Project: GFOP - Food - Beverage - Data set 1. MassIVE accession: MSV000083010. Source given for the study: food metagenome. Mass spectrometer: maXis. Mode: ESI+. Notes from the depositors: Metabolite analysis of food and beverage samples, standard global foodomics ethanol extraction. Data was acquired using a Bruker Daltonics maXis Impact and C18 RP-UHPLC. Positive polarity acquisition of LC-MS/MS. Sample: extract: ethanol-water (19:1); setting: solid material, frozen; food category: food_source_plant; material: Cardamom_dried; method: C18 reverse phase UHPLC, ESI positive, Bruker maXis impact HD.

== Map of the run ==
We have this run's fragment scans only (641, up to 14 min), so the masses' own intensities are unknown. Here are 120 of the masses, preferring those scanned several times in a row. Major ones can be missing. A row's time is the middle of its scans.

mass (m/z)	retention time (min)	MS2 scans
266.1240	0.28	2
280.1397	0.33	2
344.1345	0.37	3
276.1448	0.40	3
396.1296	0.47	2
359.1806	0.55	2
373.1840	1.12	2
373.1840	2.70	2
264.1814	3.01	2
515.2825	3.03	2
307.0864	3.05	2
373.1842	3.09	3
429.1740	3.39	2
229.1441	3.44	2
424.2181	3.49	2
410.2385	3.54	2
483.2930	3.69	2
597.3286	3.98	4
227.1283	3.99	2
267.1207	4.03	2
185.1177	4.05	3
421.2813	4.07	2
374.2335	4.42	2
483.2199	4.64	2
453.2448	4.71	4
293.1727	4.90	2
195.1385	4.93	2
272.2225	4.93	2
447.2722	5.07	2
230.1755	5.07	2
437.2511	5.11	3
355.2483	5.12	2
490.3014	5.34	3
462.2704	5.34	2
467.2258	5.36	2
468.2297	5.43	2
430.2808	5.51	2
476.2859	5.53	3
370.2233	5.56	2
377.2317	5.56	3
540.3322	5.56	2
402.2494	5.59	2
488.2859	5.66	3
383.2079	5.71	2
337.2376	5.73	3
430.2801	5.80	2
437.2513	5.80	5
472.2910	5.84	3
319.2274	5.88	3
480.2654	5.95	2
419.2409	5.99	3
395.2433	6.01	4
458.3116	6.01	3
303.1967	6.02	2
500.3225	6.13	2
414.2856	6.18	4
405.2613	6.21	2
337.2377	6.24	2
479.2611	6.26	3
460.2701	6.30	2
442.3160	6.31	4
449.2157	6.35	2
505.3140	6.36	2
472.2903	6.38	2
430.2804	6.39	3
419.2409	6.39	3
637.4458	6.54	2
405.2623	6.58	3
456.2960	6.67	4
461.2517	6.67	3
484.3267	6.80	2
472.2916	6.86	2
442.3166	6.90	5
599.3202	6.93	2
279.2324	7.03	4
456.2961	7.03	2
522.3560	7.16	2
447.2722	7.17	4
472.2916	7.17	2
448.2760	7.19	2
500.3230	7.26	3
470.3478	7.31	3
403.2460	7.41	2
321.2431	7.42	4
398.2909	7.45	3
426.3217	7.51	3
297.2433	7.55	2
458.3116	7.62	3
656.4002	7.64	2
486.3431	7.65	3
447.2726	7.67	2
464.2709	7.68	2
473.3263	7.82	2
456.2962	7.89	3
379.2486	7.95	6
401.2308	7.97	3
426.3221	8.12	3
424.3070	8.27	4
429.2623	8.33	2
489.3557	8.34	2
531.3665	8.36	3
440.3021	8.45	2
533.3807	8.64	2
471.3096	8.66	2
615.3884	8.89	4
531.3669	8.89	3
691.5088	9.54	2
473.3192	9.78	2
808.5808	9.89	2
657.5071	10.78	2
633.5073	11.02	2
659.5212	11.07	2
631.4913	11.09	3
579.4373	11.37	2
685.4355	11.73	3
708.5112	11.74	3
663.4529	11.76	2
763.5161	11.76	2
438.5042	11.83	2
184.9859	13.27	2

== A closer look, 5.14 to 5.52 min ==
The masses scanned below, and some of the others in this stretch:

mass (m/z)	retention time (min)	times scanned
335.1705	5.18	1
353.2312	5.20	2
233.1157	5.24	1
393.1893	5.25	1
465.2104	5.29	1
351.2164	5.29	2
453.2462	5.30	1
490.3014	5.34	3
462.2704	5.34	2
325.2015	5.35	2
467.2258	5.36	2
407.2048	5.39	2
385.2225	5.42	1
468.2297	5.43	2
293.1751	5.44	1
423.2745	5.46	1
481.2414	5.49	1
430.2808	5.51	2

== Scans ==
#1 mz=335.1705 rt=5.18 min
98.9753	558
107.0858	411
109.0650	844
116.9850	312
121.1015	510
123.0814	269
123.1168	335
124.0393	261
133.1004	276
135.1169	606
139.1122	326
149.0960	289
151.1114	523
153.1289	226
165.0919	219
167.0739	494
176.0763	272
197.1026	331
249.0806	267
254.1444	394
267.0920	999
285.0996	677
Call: Low-mass fragments fit 139.1122 C9H15O+, 123.0814 C8H11O+, 109.0650 C7H9O+, 107.0858 C8H11+.

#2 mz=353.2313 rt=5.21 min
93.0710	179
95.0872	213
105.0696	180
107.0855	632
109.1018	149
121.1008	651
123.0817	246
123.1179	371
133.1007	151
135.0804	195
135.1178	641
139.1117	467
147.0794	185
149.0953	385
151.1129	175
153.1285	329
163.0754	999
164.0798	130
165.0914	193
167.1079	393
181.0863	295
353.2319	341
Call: Best ion formula, uncertain: C20H33O5+.
Fragment ions: 93.0710 = C7H9+ | 105.0696 = C8H9+ | 107.0855 = C8H11+ | 109.1018 = C8H13+ | 123.0817 = C8H11O+ | 135.0804 = C9H11O+ | 139.1117 = C9H15O+ | 163.0754 = C10H11O2+ | 165.0914 = C10H13O2+ | 167.1079 = C10H15O2+ | 181.0863 = C10H13O3+ | 353.2319 = precursor

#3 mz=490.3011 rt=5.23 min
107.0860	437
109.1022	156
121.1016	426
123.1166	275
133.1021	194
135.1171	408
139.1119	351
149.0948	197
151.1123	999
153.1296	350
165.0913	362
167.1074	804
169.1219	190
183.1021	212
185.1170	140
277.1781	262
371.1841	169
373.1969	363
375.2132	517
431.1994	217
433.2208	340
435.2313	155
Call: Low-mass fragments fit 109.1022 C8H13+, 107.0860 C8H11+.

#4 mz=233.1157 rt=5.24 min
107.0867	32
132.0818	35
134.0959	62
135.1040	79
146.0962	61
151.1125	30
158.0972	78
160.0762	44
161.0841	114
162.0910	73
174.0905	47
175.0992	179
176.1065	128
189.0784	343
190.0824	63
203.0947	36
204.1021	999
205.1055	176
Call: Low-mass fragments fit 158.0972 C11H12N+.

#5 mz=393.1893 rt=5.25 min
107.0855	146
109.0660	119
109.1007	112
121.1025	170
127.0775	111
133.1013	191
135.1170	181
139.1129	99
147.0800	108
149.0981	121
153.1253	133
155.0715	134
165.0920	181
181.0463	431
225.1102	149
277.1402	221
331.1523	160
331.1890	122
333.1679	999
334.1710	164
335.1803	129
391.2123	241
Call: Best ion formula, uncertain: C19H30NaO7+.
Fragment ions: 107.0855 = C8H11+ | 109.0660 = C7H9O+ | 109.1007 = C8H13+ | 139.1129 = C9H15O+ | 147.0800 = C10H11O+ | 155.0715 = C8H11O3+ | 165.0920 = C10H13O2+ | 225.1102 = C10H18NaO4+ | 331.1523 = C17H24NaO5+ (loss of C2H6O2) | 331.1890 = C18H28NaO4+ (loss of CH2O3) | 333.1679 = C17H26NaO5+ (loss of C2H4O2)

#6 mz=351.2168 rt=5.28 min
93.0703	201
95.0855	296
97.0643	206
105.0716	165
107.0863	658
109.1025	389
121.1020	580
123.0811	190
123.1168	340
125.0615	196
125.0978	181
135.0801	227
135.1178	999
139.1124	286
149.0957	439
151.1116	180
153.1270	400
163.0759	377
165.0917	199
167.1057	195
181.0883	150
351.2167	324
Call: Likely formula C20H30O5 ([M+H]+, ion C20H31O5+).
Fragment ions: 93.0703 = C7H9+ | 95.0855 = C7H11+ | 97.0643 = C6H9O+ | 107.0863 = C8H11+ | 109.1025 = C8H13+ | 123.0811 = C8H11O+ | 135.0801 = C9H11O+ | 139.1124 = C9H15O+ | 149.0957 = C10H13O+ | 163.0759 = C10H11O2+ | 165.0917 = C10H13O2+ | 351.2167 = precursor

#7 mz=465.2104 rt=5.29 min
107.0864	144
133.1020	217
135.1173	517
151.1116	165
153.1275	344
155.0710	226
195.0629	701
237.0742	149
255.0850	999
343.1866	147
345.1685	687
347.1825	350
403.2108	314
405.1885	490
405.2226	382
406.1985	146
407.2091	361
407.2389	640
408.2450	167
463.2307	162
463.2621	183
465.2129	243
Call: Formula candidates: C22H34NaO9+ 0.13. Neutral losses: C2H4O2 to 405.1885. Low-mass fragments fit 155.0710 C8H11O3+, 107.0864 C8H11+.

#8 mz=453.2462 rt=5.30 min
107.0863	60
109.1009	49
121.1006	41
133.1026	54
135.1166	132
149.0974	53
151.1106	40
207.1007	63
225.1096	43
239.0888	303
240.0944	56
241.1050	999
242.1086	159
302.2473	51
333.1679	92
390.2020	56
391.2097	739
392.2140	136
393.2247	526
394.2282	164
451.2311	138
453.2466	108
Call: Neutral losses: C2H4O2 to 393.2247. Low-mass fragments fit 107.0863 C8H11+.

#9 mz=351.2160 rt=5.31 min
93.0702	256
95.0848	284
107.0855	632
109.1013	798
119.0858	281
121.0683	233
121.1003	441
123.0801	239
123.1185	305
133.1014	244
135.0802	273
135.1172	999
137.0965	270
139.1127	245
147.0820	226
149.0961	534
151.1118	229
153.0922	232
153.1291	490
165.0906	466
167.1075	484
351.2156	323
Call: Likely formula C20H30O5 ([M+H]+, ion C20H31O5+).
Fragment ions: 93.0702 = C7H9+ | 95.0848 = C7H11+ | 107.0855 = C8H11+ | 109.1013 = C8H13+ | 119.0858 = C9H11+ | 123.0801 = C8H11O+ | 135.0802 = C9H11O+ | 137.0965 = C9H13O+ | 139.1127 = C9H15O+ | 149.0961 = C10H13O+ | 153.0922 = C9H13O2+ | 165.0906 = C10H13O2+ | 167.1075 = C10H15O2+ | 351.2156 = precursor

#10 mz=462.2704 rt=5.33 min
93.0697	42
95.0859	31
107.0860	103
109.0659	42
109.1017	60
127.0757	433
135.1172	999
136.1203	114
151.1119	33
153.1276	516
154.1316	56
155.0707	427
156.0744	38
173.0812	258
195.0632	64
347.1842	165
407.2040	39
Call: Low-mass fragments fit 155.0707 C8H11O3+, 127.0757 C7H11O2+, 109.1017 C8H13+, 107.0860 C8H11+.

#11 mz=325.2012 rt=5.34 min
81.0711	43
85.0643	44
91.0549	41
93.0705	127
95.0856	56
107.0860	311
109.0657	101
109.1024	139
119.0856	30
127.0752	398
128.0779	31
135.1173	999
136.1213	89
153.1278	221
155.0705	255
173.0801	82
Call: Likely formula C18H28O5 ([M+H]+, ion C18H29O5+).
Fragment ions: 81.0711 = C6H9+ | 85.0643 = C5H9O+ | 91.0549 = C7H7+ | 93.0705 = C7H9+ | 95.0856 = C7H11+ | 107.0860 = C8H11+ | 109.0657 = C7H9O+ | 109.1024 = C8H13+ | 127.0752 = C7H11O2+ | 155.0705 = C8H11O3+

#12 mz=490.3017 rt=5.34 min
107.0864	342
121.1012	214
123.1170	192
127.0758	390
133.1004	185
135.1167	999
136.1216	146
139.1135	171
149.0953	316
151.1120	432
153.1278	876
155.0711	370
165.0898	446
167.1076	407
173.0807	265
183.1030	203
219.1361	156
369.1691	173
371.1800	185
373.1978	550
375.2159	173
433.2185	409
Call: Best ion formula, uncertain: C24H44NO9+. This ion alone may not settle the call.
Fragment ions: 107.0864 = C8H11+ | 127.0758 = C7H11O2+ | 155.0711 = C8H11O3+ | 167.1076 = C10H15O2+ | 173.0807 = C8H13O4+ | 183.1030 = C10H15O3+

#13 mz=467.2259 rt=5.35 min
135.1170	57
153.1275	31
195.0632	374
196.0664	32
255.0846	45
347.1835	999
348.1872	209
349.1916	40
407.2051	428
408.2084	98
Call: Neutral losses: C2H4O2 to 407.2051.

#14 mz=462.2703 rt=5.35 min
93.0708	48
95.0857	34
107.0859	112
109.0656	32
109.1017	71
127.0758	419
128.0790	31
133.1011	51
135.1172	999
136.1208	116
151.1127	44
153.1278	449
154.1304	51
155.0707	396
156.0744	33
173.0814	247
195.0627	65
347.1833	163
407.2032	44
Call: Formula candidates: C22H40NO9+ 0.63. The first would be C22H36O9 as [M+NH4]+. Assuming C22H40NO9+: fragments: 173.0814 C8H13O4+, 155.0707 C8H11O3+, 127.0758 C7H11O2+, 109.1017 C8H13+, 107.0859 C8H11+, 93.0708 C7H9+.

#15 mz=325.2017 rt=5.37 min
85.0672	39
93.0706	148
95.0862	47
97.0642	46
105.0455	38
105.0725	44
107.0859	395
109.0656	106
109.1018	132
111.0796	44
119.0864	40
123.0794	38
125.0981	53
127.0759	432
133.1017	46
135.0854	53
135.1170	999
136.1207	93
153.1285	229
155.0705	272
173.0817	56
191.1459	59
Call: Likely formula C18H28O5 ([M+H]+, ion C18H29O5+).
Fragment ions: 93.0706 = C7H9+ | 95.0862 = C7H11+ | 97.0642 = C6H9O+ | 107.0859 = C8H11+ | 109.0656 = C7H9O+ | 109.1018 = C8H13+ | 119.0864 = C9H11+ | 127.0759 = C7H11O2+ | 155.0705 = C8H11O3+ | 173.0817 = C8H13O4+

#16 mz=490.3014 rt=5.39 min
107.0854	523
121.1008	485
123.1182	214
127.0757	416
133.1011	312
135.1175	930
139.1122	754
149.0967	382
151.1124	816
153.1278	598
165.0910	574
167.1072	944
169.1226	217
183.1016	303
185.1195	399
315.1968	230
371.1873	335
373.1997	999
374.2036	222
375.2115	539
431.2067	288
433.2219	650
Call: Low-mass fragments fit 149.0967 C10H13O+, 139.1122 C9H15O+, 127.0757 C7H11O2+, 107.0854 C8H11+.

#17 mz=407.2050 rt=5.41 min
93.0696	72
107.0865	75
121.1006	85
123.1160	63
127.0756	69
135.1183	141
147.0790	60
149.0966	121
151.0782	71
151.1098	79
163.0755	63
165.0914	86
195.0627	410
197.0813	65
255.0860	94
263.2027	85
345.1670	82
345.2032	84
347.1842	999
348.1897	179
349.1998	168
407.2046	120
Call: Likely formula C20H32O7 ([M+Na]+, ion C20H32NaO7+).
Fragment ions: 93.0696 = C7H9+ | 107.0865 = C8H11+ | 127.0756 = C7H11O2+ | 147.0790 = C8H12NaO+ | 149.0966 = C10H13O+ | 163.0755 = C10H11O2+ | 165.0914 = C10H13O2+ | 195.0627 = C8H12NaO4+ | 197.0813 = C10H13O4+ | 255.0860 = C12H15O6+ | 345.1670 = C18H26NaO5+ (loss of C2H6O2) | 345.2032 = C19H30NaO4+ (loss of CH2O3) | 347.1842 = C18H28NaO5+ (loss of C2H4O2) | 349.1998 = C18H30NaO5+ (loss of C2H2O2) | 407.2046 = precursor
Structure candidates for C20H32O7 [M+Na]+, most likely first: CCC1CC(C)C(=O)C=CC=CC(O)C(C)OC(=O)CC(O)C(OC)C1O, p=0.21 | CCC1C(O)C(C)C(=O)C=CC=CCC(C)OC(=O)CC(O)C(OC)C1O, p=0.13 | none of these, p=0.66

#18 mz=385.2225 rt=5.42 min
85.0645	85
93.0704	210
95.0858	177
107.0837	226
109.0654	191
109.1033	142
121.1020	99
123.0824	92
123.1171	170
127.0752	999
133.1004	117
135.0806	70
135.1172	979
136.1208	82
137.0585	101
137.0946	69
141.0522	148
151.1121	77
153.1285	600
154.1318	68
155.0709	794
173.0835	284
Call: Comes out with scan 17, and the two masses fit one molecule, C20H32O7, as [M+Na]+ there and [M+H]+ here. So this ion is probably C20H33O7+.
Fragment ions: 85.0645 = C5H9O+ | 93.0704 = C7H9+ | 95.0858 = C7H11+ | 109.0654 = C7H9O+ | 127.0752 = C7H11O2+ | 135.0806 = C9H11O+ | 155.0709 = C8H11O3+

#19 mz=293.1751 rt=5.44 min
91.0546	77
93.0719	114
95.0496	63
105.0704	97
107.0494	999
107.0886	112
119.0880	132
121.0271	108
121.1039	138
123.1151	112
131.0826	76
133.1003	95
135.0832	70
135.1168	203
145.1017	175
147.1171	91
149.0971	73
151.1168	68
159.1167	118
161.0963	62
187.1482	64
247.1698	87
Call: Likely formula C17H24O4 ([M+H]+, ion C17H25O4+).
Fragment ions: 91.0546 = C7H7+ | 95.0496 = C6H7O+ | 105.0704 = C8H9+ | 107.0494 = C7H7O+ | 145.1017 = C11H13+ | 147.1171 = C11H15+ | 149.0971 = C10H13O+ | 159.1167 = C12H15+ | 161.0963 = C11H13O+ | 187.1482 = C14H19+ | 247.1698 = C16H23O2+ (loss of CH2O2)

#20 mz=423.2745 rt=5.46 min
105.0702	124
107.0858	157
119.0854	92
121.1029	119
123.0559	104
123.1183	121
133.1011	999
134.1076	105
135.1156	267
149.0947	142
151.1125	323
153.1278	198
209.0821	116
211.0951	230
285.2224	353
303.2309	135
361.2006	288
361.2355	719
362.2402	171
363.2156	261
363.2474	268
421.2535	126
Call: Best ion formula, uncertain: C24H39O6+.

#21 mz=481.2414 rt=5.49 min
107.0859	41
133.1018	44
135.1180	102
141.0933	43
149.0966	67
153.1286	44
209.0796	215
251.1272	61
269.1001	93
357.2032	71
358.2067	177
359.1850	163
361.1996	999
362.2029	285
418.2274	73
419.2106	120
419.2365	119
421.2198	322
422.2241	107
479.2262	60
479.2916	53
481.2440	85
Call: Likely formula C23H38O9 ([M+Na]+, ion C23H38NaO9+).
Fragment ions: 107.0859 = C8H11+ | 149.0966 = C10H13O+ | 209.0796 = C9H14NaO4+ | 251.1272 = C12H20NaO4+ | 269.1001 = C11H18NaO6+ | 357.2032 = C20H30NaO4+ | 361.1996 = C19H30NaO5+ | 421.2198 = C21H34NaO7+ (loss of C2H4O2) | 481.2440 = precursor

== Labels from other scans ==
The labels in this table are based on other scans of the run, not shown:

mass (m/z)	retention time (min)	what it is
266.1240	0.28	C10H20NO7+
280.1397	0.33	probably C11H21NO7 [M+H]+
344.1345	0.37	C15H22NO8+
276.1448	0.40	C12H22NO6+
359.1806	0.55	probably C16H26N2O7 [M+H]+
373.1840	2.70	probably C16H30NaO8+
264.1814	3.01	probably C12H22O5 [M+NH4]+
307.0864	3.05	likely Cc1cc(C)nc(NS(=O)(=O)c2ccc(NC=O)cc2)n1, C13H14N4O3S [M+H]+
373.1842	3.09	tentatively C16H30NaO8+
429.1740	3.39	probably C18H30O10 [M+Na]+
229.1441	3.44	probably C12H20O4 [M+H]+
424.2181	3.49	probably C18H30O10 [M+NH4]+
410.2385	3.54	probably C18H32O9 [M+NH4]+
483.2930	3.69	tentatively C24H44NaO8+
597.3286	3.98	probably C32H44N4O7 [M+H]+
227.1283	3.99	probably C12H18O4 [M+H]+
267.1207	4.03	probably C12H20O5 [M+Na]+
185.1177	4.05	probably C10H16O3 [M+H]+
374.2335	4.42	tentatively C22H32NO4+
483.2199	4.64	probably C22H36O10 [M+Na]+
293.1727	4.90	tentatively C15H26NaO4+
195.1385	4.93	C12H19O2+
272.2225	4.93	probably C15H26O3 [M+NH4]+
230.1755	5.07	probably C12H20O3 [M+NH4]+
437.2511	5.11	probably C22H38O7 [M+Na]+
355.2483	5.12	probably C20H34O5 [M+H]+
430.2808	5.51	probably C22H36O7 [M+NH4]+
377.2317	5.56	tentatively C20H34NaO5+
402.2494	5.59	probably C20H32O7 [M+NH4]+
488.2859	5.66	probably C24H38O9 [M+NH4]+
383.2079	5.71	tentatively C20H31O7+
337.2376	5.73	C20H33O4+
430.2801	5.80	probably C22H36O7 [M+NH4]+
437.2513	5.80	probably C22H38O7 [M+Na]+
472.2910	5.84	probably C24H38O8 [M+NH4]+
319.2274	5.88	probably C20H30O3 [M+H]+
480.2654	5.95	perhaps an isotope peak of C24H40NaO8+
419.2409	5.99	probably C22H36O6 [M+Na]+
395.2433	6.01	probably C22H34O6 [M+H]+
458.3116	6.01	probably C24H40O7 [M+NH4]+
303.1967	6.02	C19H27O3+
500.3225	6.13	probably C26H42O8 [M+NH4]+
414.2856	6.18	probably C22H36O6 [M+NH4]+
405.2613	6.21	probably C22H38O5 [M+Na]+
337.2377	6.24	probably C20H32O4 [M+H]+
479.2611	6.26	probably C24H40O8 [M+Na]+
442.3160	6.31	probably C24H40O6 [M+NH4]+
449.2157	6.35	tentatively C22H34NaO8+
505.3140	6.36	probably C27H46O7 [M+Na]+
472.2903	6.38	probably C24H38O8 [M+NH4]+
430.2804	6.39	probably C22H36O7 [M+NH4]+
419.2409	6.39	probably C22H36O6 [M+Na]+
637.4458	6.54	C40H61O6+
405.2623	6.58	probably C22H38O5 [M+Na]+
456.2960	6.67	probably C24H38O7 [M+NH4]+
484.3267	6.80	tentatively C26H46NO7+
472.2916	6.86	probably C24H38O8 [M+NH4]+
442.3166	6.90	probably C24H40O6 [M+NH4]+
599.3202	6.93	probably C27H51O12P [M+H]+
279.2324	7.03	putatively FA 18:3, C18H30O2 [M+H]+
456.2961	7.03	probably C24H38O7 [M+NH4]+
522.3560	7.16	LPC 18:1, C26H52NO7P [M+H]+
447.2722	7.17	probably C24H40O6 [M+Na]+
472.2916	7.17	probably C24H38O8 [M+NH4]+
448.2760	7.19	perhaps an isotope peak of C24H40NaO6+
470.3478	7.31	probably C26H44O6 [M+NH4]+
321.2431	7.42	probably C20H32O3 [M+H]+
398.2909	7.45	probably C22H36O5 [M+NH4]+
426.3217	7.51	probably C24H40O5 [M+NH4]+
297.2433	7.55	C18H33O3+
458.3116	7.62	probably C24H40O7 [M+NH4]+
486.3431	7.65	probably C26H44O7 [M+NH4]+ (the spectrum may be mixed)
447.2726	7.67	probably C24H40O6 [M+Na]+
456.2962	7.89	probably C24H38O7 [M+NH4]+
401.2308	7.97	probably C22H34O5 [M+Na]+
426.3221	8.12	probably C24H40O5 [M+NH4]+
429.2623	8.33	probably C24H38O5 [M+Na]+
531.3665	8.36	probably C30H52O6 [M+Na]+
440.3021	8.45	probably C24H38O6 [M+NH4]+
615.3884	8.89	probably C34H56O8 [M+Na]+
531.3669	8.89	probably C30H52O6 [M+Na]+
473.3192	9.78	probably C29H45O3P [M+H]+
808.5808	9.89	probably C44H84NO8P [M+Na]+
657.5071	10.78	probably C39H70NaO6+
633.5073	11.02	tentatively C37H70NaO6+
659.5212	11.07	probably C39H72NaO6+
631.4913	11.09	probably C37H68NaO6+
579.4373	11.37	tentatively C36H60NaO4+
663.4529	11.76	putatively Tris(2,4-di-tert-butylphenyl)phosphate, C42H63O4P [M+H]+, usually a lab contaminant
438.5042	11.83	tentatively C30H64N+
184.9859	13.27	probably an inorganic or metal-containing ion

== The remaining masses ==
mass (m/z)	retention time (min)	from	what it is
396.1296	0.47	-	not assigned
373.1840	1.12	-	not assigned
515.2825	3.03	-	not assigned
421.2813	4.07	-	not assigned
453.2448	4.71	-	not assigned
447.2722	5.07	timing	probably [2M+Na]+ of the molecule that gives 230.1755 (C12H20O3)
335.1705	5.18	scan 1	not assigned
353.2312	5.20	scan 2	tentatively C20H33O5+
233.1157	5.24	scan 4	not assigned
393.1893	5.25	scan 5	tentatively C19H30NaO7+
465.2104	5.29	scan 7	not assigned
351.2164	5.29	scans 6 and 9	probably C20H30O5 [M+H]+
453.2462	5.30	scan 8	not assigned
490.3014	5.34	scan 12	tentatively C24H44NO9+
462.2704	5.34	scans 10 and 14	not assigned
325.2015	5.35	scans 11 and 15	probably C18H28O5 [M+H]+
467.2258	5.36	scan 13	not assigned
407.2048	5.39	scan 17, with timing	probably [M+Na]+ of the molecule that gives 385.2225 (C20H32O7)
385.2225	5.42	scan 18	probably C20H32O7 [M+H]+
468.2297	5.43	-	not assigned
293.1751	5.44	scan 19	probably C17H24O4 [M+H]+
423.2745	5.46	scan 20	tentatively C24H39O6+
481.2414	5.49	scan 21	probably C23H38O9 [M+Na]+
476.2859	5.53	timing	probably [M+NH4]+ of the molecule that gives 481.2414 (C23H38O9)
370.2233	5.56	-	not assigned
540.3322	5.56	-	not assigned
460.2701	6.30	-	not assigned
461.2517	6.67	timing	probably [M+Na]+ of the molecule that gives 456.2960 (C24H38O7)
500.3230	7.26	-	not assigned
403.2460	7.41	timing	probably [M+Na]+ of the molecule that gives 398.2909 (C22H36O5)
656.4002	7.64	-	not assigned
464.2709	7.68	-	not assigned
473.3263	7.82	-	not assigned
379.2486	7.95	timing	probably [M+H]+ of the molecule that gives 401.2308 (C22H34O5)
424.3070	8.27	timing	probably [M+NH4]+ of the molecule that gives 429.2623 (C24H38O5)
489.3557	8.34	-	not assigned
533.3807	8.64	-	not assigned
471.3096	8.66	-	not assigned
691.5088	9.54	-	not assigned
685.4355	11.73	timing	probably [M+Na]+ of the molecule that gives 663.4529 (putatively Tris(2,4-di-tert-butylphenyl)phosphate), usually a lab contaminant
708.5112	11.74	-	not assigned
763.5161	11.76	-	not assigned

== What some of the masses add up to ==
- At 5.07 min, 2 masses probably come from one molecule, C12H20O3: 230.1755 [M+NH4]+ and 447.2722 [2M+Na]+.
- At 5.42 min, 2 masses probably come from one molecule, C20H32O7: 385.2225 [M+H]+ and 407.2048 [M+Na]+.
- At 5.49 min, 2 masses probably come from one molecule, C23H38O9: 481.2414 [M+Na]+ and 476.2859 [M+NH4]+.
- At 6.67 min, 2 masses probably come from one molecule, C24H38O7: 456.2960 [M+NH4]+ and 461.2517 [M+Na]+.
- At 7.45 min, 2 masses probably come from one molecule, C22H36O5: 398.2909 [M+NH4]+ and 403.2460 [M+Na]+.
- At 7.97 min, 2 masses probably come from one molecule, C22H34O5: 401.2308 [M+Na]+ and 379.2486 [M+H]+.
- At 8.33 min, 2 masses probably come from one molecule, C24H38O5: 429.2623 [M+Na]+ and 424.3070 [M+NH4]+.
- At 11.76 min, 2 masses probably come from one molecule, putatively Tris(2,4-di-tert-butylphenyl)phosphate (C42H63O4P), usually a lab contaminant: 663.4529 [M+H]+ and 685.4355 [M+Na]+.